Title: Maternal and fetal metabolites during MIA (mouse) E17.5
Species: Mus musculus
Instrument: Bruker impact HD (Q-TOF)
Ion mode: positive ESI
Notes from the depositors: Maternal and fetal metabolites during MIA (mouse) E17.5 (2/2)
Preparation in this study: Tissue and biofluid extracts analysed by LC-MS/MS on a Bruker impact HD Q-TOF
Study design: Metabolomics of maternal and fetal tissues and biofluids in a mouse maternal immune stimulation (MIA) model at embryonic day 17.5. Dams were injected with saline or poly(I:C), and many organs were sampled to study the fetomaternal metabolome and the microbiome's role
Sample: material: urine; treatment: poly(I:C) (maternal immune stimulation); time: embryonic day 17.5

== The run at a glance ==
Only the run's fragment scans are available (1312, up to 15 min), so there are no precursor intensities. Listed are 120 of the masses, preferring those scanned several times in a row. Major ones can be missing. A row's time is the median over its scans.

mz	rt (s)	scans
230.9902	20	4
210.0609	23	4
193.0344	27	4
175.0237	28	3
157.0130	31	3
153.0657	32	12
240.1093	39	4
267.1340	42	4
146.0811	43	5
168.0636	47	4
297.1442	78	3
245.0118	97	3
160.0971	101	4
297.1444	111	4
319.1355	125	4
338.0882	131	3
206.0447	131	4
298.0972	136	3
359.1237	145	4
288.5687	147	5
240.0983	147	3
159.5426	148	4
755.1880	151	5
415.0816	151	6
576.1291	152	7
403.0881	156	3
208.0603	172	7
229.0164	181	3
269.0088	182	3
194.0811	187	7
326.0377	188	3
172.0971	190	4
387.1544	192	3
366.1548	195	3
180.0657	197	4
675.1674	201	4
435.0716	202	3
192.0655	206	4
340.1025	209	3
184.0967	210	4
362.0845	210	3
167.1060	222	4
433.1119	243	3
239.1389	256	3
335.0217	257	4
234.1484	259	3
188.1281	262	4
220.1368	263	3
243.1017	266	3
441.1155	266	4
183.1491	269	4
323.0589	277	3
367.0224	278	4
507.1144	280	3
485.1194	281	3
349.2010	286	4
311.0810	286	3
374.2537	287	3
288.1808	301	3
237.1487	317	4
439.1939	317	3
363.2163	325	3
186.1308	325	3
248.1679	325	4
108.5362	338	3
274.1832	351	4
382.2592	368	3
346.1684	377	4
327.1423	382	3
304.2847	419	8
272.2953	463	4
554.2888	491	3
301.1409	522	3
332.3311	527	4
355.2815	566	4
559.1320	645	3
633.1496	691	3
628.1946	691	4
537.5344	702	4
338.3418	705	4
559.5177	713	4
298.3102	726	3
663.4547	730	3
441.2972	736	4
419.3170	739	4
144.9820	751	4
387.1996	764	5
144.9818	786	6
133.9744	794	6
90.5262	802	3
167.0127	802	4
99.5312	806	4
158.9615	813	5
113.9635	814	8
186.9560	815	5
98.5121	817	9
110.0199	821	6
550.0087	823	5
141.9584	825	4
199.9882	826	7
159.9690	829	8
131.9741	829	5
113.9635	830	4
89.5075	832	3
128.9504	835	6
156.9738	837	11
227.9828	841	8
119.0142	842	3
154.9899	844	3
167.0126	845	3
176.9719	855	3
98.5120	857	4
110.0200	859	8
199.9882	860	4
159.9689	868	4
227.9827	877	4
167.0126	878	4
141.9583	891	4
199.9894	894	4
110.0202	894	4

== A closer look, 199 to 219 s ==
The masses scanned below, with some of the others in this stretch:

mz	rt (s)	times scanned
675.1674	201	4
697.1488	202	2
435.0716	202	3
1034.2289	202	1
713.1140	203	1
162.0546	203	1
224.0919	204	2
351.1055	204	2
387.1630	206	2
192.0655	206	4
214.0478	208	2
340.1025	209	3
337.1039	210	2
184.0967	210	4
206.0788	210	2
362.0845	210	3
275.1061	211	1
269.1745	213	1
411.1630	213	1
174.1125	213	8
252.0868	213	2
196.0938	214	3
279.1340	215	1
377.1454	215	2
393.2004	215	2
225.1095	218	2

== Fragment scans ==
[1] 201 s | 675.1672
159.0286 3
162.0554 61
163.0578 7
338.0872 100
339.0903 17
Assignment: Ion formula probably C30H31N2O16+. Confidence 0.67.
Peaks: 162.0554 C9H8NO2+; 338.0872 C15H16NO8+

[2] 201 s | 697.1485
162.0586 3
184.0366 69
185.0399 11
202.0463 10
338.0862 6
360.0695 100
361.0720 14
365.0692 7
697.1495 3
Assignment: Ion formula probably C30H30N2NaO16+. Confidence 0.87.
Peaks: 184.0366 C9H7NNaO2+; 202.0463 C9H9NNaO3+; 697.1495 C30H30N2NaO16+ (precursor)

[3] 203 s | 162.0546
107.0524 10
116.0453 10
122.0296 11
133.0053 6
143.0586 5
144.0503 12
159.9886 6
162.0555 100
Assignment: Ion formula probably C9H8NO2+. A better scan would help confirm this.

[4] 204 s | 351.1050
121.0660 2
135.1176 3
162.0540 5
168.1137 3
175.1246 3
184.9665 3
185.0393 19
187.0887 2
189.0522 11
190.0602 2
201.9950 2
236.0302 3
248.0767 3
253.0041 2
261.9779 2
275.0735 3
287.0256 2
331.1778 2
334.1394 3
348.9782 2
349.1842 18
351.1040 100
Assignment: Ion C15H20NaO8+, likely [M+Na]+ of C15H20O8; structure open.

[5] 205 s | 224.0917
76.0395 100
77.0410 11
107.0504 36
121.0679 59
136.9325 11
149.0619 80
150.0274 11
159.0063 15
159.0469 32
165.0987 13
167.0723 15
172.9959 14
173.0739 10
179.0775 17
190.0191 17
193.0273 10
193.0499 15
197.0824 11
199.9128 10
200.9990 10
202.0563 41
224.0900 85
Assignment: Ion C11H14NO4+, likely [M+H]+ of C11H13NO4; structure open. Much of the strong signal is not assigned to this ion.

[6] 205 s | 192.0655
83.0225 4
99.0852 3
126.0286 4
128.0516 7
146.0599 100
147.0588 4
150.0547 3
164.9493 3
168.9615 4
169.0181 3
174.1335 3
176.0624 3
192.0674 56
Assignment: Mass differences fit CH2O2 to 146.0599. Formula candidates: C10H10NO3+ 0.97. Top candidate: [M+H]+ of C10H9NO3. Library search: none.

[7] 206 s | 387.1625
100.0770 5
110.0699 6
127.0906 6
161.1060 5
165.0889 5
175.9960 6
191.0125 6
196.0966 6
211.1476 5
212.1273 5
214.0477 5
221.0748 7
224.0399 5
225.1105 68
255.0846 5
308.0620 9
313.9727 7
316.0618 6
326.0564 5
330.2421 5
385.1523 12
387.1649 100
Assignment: Mass differences fit C6H10O5 to 225.1105. Formula: undetermined. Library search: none.

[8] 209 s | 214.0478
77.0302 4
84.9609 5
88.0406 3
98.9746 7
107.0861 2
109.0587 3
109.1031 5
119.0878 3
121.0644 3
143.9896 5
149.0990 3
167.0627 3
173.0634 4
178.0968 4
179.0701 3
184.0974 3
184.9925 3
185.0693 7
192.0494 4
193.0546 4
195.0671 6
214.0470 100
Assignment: Composition C10H9NNaO3+; not identified further. Another ion of the same compound would help confirm this.

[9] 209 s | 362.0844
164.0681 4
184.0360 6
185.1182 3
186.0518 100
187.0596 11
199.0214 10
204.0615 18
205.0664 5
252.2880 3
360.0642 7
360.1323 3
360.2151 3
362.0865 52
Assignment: Ion C15H17NNaO8+, likely [M+Na]+ of C15H17NO8; structure open. Confidence 0.72.
Peaks: 184.0360 C9H7NNaO2+; 186.0518 C9H9NNaO2+; 187.0596 C8H11O5+; 199.0214 C6H8NaO6+; 204.0615 C9H11NNaO3+; 362.0865 C15H17NNaO8+ (precursor)
Possible structures for C15H17NO8 [M+Na]+ (probability): 6-Hydroxy-5-methoxyindole glucuronide, COc1cc2cc[nH]c2cc1OC1OC(C(=O)O)C(O)C(O)C1O 0.07; 5-Hydroxy-6-methoxyindole glucuronide, COc1cc2[nH]ccc2cc1OC1OC(C(=O)O)C(O)C(O)C1O 0.03; none of these 0.90

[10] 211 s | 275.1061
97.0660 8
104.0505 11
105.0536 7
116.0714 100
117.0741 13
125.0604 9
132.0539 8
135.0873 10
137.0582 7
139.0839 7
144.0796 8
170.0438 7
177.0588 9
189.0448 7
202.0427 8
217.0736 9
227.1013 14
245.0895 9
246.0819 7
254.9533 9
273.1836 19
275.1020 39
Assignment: Mass differences fit CH4S to 227.1013. Formula: undetermined. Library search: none.

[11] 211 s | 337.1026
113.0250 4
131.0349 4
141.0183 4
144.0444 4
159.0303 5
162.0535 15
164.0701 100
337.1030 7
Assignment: Ion formula probably C18H18NaO5+. Another ion of the same compound would help confirm this. Much of the strong signal is not assigned to this ion.

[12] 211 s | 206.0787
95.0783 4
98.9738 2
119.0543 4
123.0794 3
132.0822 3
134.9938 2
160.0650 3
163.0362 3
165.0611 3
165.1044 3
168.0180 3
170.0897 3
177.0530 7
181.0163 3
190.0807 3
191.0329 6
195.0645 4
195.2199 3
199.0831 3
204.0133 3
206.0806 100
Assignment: Composition C9H13NNaO3+; not identified further. Another ion of the same compound would help confirm this.

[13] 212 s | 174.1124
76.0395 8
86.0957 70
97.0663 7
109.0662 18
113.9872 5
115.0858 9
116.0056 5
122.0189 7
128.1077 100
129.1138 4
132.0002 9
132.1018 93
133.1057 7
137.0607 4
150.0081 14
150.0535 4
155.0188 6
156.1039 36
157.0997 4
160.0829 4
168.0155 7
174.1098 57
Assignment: Mass differences fit C2H2O to 132.1018, CH2O2 to 128.1077. Formula candidates: C8H16NO3+ 0.96. Top candidate: [M+H]+ of C8H15NO3. If C8H16NO3+: peaks explained: 132.1018 C6H14NO2+, 128.1077 C7H14NO+, 86.0957 C5H12N+, 76.0395 C2H6NO2+. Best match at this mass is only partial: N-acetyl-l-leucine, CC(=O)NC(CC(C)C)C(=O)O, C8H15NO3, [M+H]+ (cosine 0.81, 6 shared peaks).

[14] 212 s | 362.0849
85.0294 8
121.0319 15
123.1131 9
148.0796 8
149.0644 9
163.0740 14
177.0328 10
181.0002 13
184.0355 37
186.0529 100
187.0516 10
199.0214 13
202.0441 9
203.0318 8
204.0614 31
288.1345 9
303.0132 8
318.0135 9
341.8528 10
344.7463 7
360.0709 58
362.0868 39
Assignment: Ion C15H17NNaO8+, likely [M+Na]+ of C15H17NO8; structure open. Confidence 0.72. Class: Organooxygen compounds. A better scan would help confirm this.
Peaks: 85.0294 C4H5O2+; 184.0355 C9H7NNaO2+; 186.0529 C9H9NNaO2+; 199.0214 C6H8NaO6+; 203.0318 C9H8NaO4+; 204.0614 C9H11NNaO3+; 303.0132 C12H8NaO8+ (loss of C3H9N); 362.0868 C15H17NNaO8+ (precursor)

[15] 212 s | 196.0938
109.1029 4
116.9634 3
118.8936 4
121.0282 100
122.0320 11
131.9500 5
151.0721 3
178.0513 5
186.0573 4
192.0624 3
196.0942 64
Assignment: Composition C8H15NNaO3+; not identified further. Another ion of the same compound would help confirm this.

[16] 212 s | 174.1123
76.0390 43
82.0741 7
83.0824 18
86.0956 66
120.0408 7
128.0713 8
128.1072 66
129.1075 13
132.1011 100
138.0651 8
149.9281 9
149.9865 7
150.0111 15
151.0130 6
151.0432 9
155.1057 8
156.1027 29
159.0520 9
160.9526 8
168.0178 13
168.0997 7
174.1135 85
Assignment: Ion C8H16NO3+, likely [M+H]+ of C8H15NO3; structure open. Confidence 0.70.
Peaks: 76.0390 C2H6NO2+ (loss of C6H10O); 86.0956 C5H12N+ (loss of C3H4O3); 128.0713 C6H10NO2+ (loss of C2H6O); 128.1072 C7H14NO+ (loss of CH2O2); 132.1011 C6H14NO2+ (loss of C2H2O); 156.1027 C8H14NO2+ (loss of H2O); 174.1135 C8H16NO3+ (precursor)
Possible structures for C8H15NO3 [M+H]+ (probability): N-acetyl-l-leucine, CC(=O)NC(CC(C)C)C(=O)O 0.25; N-Acetyl-allo-isoleucine, CCC(C)C(NC(C)=O)C(=O)O 0.14; N-acetyl-d-norleucine, CCCCC(NC(C)=O)C(=O)O 0.03; none of these 0.58

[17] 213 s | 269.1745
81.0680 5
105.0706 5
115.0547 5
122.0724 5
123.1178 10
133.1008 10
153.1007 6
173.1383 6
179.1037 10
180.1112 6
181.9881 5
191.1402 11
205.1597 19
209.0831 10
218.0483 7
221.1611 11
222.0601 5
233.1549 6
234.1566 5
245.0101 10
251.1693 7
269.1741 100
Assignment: Ion C15H25O4+, likely [M+H]+ of C15H24O4; structure open.

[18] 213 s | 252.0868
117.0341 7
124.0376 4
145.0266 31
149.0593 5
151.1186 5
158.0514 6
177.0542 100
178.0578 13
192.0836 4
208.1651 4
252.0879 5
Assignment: Composition C12H14NO5+; not identified further. Confidence 0.94. Class: Carboxylic acids and derivatives. A better scan would help confirm this.
Peaks: 117.0341 C8H5O+; 149.0593 C9H9O2+; 177.0542 C10H9O3+ (loss of C2H5NO2); 252.0879 C12H14NO5+ (precursor)

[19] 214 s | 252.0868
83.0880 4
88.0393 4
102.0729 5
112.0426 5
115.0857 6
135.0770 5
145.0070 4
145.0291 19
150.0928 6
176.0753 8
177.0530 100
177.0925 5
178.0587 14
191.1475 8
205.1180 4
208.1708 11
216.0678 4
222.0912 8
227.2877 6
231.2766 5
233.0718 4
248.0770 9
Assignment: Ion formula probably C12H14NO5+.

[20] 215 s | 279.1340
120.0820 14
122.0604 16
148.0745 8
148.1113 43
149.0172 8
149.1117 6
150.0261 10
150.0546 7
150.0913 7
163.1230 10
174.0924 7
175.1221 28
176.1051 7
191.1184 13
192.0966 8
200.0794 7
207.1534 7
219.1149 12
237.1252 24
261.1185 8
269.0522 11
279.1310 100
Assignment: Mass differences fit C5H7NO3 to 150.0913. Formula candidates: C14H19N2O4+ 0.50. Top candidate: [M+H]+ of C14H18N2O4. If C14H19N2O4+: assigned ions: 237.1252 C12H17N2O3+, 191.1184 C11H15N2O+, 175.1221 C11H15N2+, 174.0924 C11H12NO+, 163.1230 C10H15N2+, 150.0913 C9H12NO+, 150.0546 C8H8NO2+, 148.1113 C10H14N+, 148.0745 C9H10NO+, 122.0604 C7H8NO+, 120.0820 C8H10N+. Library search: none.

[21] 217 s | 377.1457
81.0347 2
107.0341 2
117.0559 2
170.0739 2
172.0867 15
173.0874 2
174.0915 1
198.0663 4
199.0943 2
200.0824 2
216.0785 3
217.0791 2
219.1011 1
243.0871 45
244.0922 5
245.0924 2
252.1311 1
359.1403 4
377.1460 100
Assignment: [M+H]+ of C17H20N4O6; best candidate, uncertain: Riboflavin, Cc1cc2nc3c(=O)[nH]c(=O)nc-3n(CC(O)C(O)C(O)CO)c2cc1C. Confidence 0.60.
Peaks: 172.0867 C10H10N3+; 198.0663 C11H8N3O+; 200.0824 C11H10N3O+; 377.1460 C17H21N4O6+ (precursor)
Possible structures for C17H20N4O6 [M+H]+ (probability): Riboflavin, Cc1cc2nc3c(=O)[nH]c(=O)nc-3n(CC(O)C(O)C(O)CO)c2cc1C 0.60; none of these 0.40

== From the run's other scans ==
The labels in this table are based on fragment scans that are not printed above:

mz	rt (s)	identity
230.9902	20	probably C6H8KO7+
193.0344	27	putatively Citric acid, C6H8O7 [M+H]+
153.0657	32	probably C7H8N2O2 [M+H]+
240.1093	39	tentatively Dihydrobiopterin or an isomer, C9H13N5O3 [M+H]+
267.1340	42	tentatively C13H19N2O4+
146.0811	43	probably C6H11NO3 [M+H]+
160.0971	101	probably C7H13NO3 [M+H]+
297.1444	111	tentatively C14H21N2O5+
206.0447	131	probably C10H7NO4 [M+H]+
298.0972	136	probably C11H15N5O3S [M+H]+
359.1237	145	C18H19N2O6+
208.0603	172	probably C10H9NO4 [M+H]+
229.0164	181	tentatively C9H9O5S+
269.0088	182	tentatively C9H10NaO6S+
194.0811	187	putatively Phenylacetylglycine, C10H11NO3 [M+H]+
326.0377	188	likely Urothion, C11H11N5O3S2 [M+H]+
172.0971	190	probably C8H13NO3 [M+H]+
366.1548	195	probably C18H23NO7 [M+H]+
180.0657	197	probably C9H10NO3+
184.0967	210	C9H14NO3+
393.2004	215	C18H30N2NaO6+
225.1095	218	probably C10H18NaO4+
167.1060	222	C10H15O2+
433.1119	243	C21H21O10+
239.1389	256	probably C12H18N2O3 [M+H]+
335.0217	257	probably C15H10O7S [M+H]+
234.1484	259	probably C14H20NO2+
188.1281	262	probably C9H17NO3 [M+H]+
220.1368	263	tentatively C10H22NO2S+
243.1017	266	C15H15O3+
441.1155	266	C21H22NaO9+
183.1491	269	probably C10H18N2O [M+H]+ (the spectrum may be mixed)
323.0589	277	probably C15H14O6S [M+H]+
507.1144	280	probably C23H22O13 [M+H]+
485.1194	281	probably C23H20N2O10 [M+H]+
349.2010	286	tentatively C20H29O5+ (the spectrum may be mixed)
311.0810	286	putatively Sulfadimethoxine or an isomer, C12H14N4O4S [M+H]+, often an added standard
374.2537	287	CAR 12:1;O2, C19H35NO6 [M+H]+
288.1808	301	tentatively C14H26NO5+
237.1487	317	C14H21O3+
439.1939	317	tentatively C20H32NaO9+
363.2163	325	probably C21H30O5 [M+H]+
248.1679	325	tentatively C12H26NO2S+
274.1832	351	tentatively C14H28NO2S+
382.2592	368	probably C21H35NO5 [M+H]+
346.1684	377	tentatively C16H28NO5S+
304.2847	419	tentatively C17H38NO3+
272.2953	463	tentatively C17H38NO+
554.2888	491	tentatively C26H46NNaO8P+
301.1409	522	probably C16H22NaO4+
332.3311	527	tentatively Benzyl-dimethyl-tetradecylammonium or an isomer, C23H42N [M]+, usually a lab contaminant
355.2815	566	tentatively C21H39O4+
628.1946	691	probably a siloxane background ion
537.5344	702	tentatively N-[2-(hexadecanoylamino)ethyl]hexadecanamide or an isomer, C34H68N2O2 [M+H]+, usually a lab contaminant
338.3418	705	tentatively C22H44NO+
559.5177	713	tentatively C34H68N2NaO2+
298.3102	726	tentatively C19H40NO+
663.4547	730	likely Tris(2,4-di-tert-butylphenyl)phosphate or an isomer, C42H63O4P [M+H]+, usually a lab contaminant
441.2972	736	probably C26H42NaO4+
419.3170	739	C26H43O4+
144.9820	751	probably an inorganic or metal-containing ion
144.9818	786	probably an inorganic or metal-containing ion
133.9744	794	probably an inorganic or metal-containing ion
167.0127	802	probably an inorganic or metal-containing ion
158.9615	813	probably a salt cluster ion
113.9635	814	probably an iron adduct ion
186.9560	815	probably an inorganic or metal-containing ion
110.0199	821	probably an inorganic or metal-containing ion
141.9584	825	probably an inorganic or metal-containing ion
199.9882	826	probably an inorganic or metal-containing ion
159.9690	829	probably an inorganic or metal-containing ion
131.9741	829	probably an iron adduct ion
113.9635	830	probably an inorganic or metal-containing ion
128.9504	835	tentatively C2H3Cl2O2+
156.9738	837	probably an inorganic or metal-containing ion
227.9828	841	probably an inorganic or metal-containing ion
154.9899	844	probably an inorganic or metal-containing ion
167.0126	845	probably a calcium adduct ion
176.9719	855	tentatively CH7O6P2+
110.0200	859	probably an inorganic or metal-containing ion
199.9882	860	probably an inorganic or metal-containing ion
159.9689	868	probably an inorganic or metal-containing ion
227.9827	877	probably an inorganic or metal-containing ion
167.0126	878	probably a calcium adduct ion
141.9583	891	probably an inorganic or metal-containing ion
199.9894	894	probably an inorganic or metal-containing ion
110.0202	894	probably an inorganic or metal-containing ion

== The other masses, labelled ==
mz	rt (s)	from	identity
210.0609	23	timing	probably [M+NH4]+ of the molecule that gives 193.0344 (putatively Citric acid)
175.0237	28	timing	probably [M+H-H2O]+ of the molecule that gives 193.0344 (putatively Citric acid)
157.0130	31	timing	probably [M+H-2H2O]+ of the molecule that gives 193.0344 (putatively Citric acid)
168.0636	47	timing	probably [M+Na]+ of the molecule that gives 146.0811 (C6H11NO3)
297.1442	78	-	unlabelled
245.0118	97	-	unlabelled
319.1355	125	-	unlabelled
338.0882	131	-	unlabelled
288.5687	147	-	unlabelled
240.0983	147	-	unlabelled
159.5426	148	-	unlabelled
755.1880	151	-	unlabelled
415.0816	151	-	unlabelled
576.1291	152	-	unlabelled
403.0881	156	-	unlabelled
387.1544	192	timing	probably [2M+H]+ of the molecule that gives 194.0811 (putatively Phenylacetylglycine)
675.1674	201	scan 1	tentatively C30H31N2O16+
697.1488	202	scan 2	tentatively C30H30N2NaO16+
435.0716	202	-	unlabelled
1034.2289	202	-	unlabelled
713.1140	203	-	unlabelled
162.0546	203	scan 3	tentatively C9H8NO2+
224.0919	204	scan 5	probably C11H13NO4 [M+H]+ (the spectrum may be mixed)
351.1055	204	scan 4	probably C15H20O8 [M+Na]+
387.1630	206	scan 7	unlabelled
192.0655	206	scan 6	unlabelled
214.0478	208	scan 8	probably C10H9NNaO3+
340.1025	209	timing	probably [M+H]+ of the molecule that gives 362.0845 (C15H17NO8)
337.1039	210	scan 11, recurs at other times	tentatively C18H18NaO5+ (the spectrum may be mixed) (perhaps background, or a peak's tail)
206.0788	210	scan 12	probably C9H13NNaO3+
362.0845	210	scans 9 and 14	probably C15H17NO8 [M+Na]+
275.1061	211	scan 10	unlabelled
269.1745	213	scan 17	probably C15H24O4 [M+H]+
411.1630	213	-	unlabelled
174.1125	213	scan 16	probably C8H15NO3 [M+H]+
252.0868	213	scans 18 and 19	probably C12H14NO5+
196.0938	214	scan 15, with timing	probably [M+Na]+ of the molecule that gives 174.1125 (C8H15NO3)
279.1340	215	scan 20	unlabelled
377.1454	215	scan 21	tentatively Riboflavin, C17H20N4O6 [M+H]+
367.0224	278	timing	probably [M+2Na-H]+ of the molecule that gives 323.0589 (C15H14O6S)
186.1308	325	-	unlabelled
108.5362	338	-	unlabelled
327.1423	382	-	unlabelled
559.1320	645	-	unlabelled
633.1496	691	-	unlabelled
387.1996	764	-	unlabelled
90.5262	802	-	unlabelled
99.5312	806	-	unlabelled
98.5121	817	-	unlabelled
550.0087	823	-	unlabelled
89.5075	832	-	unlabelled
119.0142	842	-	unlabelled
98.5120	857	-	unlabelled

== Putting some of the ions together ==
- At 27 s, 4 masses probably come from one molecule, putatively Citric acid (C6H8O7): 193.0344 [M+H]+, 210.0609 [M+NH4]+, 175.0237 [M+H-H2O]+ and 157.0130 [M+H-2H2O]+.
- At 43 s, 2 masses probably come from one molecule, C6H11NO3: 146.0811 [M+H]+ and 168.0636 [M+Na]+.
- At 187 s, 2 masses probably come from one molecule, putatively Phenylacetylglycine (C10H11NO3): 194.0811 [M+H]+ and 387.1544 [2M+H]+.
- At 210 s, 2 masses probably come from one molecule, C15H17NO8: 362.0845 [M+Na]+ and 340.1025 [M+H]+.
- At 213 s, 2 masses probably come from one molecule, C8H15NO3: 174.1125 [M+H]+ and 196.0938 [M+Na]+.
- At 277 s, 2 masses probably come from one molecule, C15H14O6S: 323.0589 [M+H]+ and 367.0224 [M+2Na-H]+.